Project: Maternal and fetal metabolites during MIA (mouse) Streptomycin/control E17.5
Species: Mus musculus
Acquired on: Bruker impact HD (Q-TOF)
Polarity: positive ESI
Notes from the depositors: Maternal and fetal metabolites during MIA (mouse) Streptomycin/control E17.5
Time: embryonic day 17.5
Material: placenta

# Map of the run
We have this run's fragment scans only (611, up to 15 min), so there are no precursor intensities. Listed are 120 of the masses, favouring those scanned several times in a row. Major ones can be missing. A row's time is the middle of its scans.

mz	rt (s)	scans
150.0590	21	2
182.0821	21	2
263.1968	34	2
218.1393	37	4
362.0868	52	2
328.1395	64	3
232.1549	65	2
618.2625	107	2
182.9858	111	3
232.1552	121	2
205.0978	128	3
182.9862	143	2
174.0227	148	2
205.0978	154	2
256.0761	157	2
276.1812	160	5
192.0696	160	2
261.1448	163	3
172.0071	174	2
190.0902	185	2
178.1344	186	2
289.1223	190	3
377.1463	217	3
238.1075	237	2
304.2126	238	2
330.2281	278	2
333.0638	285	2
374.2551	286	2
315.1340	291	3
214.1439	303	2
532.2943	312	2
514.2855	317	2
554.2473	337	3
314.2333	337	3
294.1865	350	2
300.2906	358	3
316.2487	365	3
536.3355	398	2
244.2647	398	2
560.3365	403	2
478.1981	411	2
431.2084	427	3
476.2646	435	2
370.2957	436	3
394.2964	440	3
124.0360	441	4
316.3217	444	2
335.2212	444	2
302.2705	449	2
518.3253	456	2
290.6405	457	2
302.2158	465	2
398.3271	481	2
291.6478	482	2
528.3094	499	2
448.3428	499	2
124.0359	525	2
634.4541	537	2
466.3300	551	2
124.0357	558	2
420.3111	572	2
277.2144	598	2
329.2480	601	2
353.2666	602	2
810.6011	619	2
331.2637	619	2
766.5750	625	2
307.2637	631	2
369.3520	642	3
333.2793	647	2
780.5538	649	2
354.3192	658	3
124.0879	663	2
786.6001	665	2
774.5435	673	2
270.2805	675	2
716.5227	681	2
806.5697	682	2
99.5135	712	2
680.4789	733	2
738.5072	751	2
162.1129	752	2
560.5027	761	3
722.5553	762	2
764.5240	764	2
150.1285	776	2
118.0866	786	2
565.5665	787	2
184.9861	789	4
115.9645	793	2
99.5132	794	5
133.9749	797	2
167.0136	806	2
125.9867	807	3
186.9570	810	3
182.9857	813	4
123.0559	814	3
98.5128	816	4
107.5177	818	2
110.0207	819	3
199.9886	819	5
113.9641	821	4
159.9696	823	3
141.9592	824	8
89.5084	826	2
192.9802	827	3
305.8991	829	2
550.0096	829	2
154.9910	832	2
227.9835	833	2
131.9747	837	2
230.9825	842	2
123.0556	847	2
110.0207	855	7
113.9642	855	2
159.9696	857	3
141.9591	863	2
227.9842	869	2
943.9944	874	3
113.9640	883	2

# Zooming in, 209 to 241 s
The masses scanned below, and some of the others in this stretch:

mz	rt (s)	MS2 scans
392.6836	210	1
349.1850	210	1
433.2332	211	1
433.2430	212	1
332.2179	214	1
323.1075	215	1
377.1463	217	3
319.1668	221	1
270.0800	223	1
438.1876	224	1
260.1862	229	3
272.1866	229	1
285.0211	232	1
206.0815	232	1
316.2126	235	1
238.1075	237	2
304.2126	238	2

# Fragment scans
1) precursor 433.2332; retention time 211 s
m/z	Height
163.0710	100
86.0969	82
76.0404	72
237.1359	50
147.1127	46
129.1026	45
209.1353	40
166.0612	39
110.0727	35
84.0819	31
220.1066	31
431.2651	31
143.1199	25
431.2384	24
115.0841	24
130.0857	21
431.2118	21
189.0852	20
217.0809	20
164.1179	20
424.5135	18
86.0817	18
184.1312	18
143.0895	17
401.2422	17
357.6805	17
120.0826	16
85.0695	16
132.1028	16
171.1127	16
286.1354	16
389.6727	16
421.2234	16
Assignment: Small ions: 147.1127 C6H15N2O2+, 132.1028 C6H14NO2+, 86.0969 C5H12N+, 84.0819 C5H10N+, 76.0404 C2H6NO2+. Often a marker: 86.0969 (leucine or isoleucine immonium), 84.0819 (lysine or pipecolate immonium); isomers are possible.

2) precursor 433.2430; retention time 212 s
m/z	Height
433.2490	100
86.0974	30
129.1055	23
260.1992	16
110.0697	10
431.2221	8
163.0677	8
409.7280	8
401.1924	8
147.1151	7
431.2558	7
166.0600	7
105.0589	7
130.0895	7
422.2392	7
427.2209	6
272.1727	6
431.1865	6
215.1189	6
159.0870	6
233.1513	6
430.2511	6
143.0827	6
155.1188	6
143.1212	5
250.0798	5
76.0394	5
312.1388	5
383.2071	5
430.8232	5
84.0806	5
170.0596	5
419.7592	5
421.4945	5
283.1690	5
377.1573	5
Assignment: Small ions: 155.1188 C8H15N2O+, 86.0974 C5H12N+, 84.0806 C5H10N+, 76.0394 C2H6NO2+. Often a marker: 86.0974 (leucine or isoleucine immonium), 84.0806 (lysine or pipecolate immonium); isomers are possible.

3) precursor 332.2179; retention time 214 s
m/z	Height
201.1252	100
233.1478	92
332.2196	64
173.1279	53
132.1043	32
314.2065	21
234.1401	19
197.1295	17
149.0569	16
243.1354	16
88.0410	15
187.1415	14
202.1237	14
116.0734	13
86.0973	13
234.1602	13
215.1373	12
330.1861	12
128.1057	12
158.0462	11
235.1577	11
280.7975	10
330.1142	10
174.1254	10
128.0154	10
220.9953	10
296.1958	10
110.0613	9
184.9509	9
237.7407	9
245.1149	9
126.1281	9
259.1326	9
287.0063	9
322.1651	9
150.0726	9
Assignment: Tentative composition C15H30N3O5+.

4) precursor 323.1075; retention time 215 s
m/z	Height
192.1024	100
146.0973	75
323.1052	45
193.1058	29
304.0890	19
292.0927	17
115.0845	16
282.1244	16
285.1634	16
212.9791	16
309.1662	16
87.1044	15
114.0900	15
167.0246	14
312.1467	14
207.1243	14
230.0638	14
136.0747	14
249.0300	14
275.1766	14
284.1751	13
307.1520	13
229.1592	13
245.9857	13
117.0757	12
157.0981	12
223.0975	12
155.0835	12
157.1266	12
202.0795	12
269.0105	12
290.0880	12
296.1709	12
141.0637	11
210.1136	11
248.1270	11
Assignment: Small ions: 157.0981 C7H13N2O2+, 146.0973 C10H12N+.

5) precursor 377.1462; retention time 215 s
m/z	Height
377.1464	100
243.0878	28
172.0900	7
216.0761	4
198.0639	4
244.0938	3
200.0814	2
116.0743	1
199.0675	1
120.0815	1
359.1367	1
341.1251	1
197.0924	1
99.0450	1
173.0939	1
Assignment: Level 3: C17H20N4O6 | [M+H]+ | Riboflavin or isomer | Cc1cc2nc3c(=O)[nH]c(=O)nc-3n(CC(O)C(O)C(O)CO)c2cc1C.
Peak formulas, by exact mass: m/z 377.1464 C17H21N4O6+ precursor; m/z 216.0761 C8H12N2O5+•; m/z 198.0639 C8H10N2O4+•; m/z 197.0924 C9H13N2O3+; m/z 172.0900 C12H12O+•; m/z 99.0450 C5H7O2+

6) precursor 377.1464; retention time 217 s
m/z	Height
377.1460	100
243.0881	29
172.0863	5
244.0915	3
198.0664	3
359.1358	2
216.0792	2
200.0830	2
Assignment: C17H20N4O6, seen as [M+H]+. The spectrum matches Riboflavin, Cc1cc2nc3c(=O)[nH]c(=O)nc-3n(CC(O)C(O)C(O)CO)c2cc1C (MSI level 2). A positional isomer or stereoisomer could give the same spectrum.
Peak formulas, by exact mass: m/z 377.1460 C17H21N4O6+ precursor; m/z 359.1358 C17H19N4O5+ loss of H2O; m/z 200.0830 C11H10N3O+; m/z 198.0664 C11H8N3O+

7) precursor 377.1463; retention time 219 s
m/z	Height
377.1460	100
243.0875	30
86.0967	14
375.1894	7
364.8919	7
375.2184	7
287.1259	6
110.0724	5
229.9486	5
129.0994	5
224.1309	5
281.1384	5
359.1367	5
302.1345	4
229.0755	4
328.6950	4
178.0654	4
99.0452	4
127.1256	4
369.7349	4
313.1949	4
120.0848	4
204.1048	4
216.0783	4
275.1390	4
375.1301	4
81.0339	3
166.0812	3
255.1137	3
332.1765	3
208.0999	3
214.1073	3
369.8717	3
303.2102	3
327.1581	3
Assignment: [M+H]+ of C17H20N4O6; best candidate, uncertain: Riboflavin, Cc1cc2nc3c(=O)[nH]c(=O)nc-3n(CC(O)C(O)C(O)CO)c2cc1C.
Chance of each structure for C17H20N4O6 [M+H]+: Riboflavin, Cc1cc2nc3c(=O)[nH]c(=O)nc-3n(CC(O)C(O)C(O)CO)c2cc1C 56%; Cc1ccc2c(nc3c(=O)[nH]c(=O)nc-3n2CC(O)C(O)C(O)CO)c1C 9%; none of these 35%
Peak formulas, by exact mass: m/z 377.1460 C17H21N4O6+ precursor; m/z 359.1367 C17H19N4O5+ loss of H2O; m/z 275.1390 C15H19N2O3+; m/z 255.1137 C15H15N2O2+; m/z 229.0755 C13H11NO3+•; m/z 224.1309 C15H16N2+•; m/z 216.0783 C11H10N3O2+; m/z 208.0999 C14H12N2+•; m/z 178.0654 C13H8N+; m/z 110.0724 C5H8N3+; m/z 99.0452 C5H7O2+; m/z 86.0967 C5H12N+; m/z 81.0339 C5H5O+

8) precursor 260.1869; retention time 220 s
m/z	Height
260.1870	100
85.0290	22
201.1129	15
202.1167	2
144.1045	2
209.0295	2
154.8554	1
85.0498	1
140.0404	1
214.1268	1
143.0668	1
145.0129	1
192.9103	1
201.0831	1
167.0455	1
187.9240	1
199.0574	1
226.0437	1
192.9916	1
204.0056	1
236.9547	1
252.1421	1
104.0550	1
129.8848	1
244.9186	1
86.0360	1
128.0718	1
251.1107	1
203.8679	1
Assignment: Composition C13H26NO4+; not identified further.
Peak formulas, by exact mass: m/z 260.1870 C13H26NO4+ precursor; m/z 201.1129 C10H17O4+ loss of C3H9N; m/z 85.0290 C4H5O2+

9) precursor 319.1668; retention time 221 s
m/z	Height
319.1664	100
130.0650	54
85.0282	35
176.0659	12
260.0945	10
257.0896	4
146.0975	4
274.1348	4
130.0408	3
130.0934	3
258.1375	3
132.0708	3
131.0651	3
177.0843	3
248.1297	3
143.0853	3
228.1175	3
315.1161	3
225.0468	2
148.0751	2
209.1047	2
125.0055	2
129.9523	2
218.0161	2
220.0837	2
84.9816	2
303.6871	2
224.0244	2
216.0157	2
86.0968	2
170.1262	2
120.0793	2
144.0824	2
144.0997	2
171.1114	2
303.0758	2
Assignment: Mass differences fit C3H9N to 260.0945. Small ions: 146.0975 C10H12N+, 130.0650 C9H8N+, 85.0282 C4H5O2+. Often a marker: 130.0650 (indole methylene); isomers are possible.

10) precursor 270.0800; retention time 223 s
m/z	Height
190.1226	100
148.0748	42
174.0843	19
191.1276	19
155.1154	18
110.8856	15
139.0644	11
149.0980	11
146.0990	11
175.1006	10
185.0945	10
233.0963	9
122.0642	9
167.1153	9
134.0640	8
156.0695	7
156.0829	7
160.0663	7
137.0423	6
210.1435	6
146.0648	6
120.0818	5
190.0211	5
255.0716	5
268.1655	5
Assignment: Tentative composition C12H16NO4S+. A better scan would help confirm this.

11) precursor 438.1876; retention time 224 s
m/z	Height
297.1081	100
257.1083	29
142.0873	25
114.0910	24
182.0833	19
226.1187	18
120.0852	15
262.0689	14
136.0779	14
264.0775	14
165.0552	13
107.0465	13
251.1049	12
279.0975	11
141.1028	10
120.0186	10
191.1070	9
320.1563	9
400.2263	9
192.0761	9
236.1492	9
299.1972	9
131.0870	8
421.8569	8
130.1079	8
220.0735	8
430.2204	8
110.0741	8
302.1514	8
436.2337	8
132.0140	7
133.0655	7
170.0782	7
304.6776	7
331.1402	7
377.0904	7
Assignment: Small ions: 142.0873 C7H12NO2+, 131.0870 C10H11+.

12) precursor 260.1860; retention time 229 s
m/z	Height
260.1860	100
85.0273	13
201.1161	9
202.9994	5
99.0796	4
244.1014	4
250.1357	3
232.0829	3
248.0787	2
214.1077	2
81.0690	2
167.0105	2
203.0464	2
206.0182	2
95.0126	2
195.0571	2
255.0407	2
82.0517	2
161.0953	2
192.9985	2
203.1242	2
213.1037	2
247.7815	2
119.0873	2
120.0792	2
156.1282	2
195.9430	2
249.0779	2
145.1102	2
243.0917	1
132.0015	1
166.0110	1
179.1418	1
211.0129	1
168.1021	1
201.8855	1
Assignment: Composition C13H26NO4+; not identified further.

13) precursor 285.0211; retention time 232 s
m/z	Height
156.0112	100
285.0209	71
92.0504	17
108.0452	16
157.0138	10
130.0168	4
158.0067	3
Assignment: [M+H]+ of C10H9ClN4O2S: Sulfachloropyridazine, Nc1ccc(S(=O)(=O)Nc2ccc(Cl)nn2)cc1, or an isomer much like it.
Chance of each structure for C10H9ClN4O2S [M+H]+: Sulfachloropyridazine, Nc1ccc(S(=O)(=O)Nc2ccc(Cl)nn2)cc1 46%; Sulfaclozine, Nc1ccc(S(=O)(=O)Nc2cncc(Cl)n2)cc1 4%; none of these 50%
Peak formulas, by exact mass: m/z 285.0209 C10H10ClN4O2S+ precursor; m/z 156.0112 C6H6NO2S+; m/z 130.0168 C4H5ClN3+; m/z 108.0452 C6H6NO+; m/z 92.0504 C6H6N+

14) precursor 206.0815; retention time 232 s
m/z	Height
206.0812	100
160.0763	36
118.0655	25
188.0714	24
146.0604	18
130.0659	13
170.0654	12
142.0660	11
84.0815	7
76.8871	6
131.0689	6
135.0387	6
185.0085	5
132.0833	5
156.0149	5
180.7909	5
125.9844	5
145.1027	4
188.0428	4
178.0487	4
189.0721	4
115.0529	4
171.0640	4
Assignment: [M+H]+ of C11H11NO3; probably Indolelactic acid, O=C(O)C(O)Cc1c[nH]c2ccccc12 or a near isomer. Likely class: Indoles and derivatives.
Chance of each structure for C11H11NO3 [M+H]+: Indolelactic acid, O=C(O)C(O)Cc1c[nH]c2ccccc12 42%; none of these 58%
Peak formulas, by exact mass: m/z 206.0812 C11H12NO3+ precursor; m/z 188.0714 C11H10NO2+ loss of H2O; m/z 160.0763 C10H10NO+ loss of CH2O2; m/z 146.0604 C9H8NO+ loss of C2H4O2; m/z 142.0660 C10H8N+ loss of CH2O2 + H2O; m/z 130.0659 C9H8N+ loss of C2H4O3; m/z 118.0655 C8H8N+ loss of C3H4O3

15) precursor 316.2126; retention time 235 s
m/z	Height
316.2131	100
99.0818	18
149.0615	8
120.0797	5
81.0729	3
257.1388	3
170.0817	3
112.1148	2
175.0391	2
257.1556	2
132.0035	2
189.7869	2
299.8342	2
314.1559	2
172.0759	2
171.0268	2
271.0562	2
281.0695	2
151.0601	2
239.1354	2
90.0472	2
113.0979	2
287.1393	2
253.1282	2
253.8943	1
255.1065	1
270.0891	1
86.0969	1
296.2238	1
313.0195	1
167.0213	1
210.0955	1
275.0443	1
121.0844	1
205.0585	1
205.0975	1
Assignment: Ion C16H30NO5+, likely [M+H]+ of C16H29NO5; structure open.

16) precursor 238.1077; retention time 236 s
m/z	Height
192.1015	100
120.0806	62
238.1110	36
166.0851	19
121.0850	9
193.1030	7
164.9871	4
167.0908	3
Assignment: Composition C12H16NO4+; not identified further. Another ion of the same compound would help confirm this.

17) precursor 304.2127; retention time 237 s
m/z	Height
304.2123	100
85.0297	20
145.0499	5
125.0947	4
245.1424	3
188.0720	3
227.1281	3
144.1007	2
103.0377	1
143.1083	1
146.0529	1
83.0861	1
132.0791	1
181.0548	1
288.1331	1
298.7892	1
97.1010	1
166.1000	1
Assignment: Candidate ion formulas, none certain: C15H30NO5+, score 0.42. Small ions: 85.0297 C4H5O2+.

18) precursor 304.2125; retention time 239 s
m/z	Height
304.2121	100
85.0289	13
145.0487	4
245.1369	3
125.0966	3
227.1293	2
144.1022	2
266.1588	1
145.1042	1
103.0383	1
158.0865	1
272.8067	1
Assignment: [M+H]+ of CAR 8:0;O, C15H29NO5 (rule-based lipid annotation). Only the carbons, unsaturation and extra oxygens of the chain are known.
Peak formulas, by exact mass: m/z 304.2121 C15H30NO5+ precursor; m/z 227.1293 C12H19O4+; m/z 144.1022 C7H14NO2+; m/z 125.0966 C8H13O+; m/z 85.0289 C4H5O2+

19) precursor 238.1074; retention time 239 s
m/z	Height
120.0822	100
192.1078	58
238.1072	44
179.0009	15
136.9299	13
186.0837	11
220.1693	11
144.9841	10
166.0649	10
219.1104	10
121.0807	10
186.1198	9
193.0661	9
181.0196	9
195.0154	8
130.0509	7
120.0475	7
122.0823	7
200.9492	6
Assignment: Tentative composition C12H16NO4+.

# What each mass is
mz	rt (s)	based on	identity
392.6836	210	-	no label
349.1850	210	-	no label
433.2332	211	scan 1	no label
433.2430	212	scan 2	no label
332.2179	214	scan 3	tentatively C15H30N3O5+
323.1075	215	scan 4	no label
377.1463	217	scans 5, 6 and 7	putatively Riboflavin, C17H20N4O6 [M+H]+
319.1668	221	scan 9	no label
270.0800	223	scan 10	tentatively C12H16NO4S+
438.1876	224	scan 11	no label
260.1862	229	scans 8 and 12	C13H26NO4+
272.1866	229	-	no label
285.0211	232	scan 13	Sulfachloropyridazine or an isomer, C10H9ClN4O2S [M+H]+, often an added standard
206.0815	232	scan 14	likely Indolelactic acid or an isomer, C11H11NO3 [M+H]+
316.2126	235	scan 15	probably C16H29NO5 [M+H]+
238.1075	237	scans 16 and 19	probably C12H16NO4+
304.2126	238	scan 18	CAR 8:0;O, C15H29NO5 [M+H]+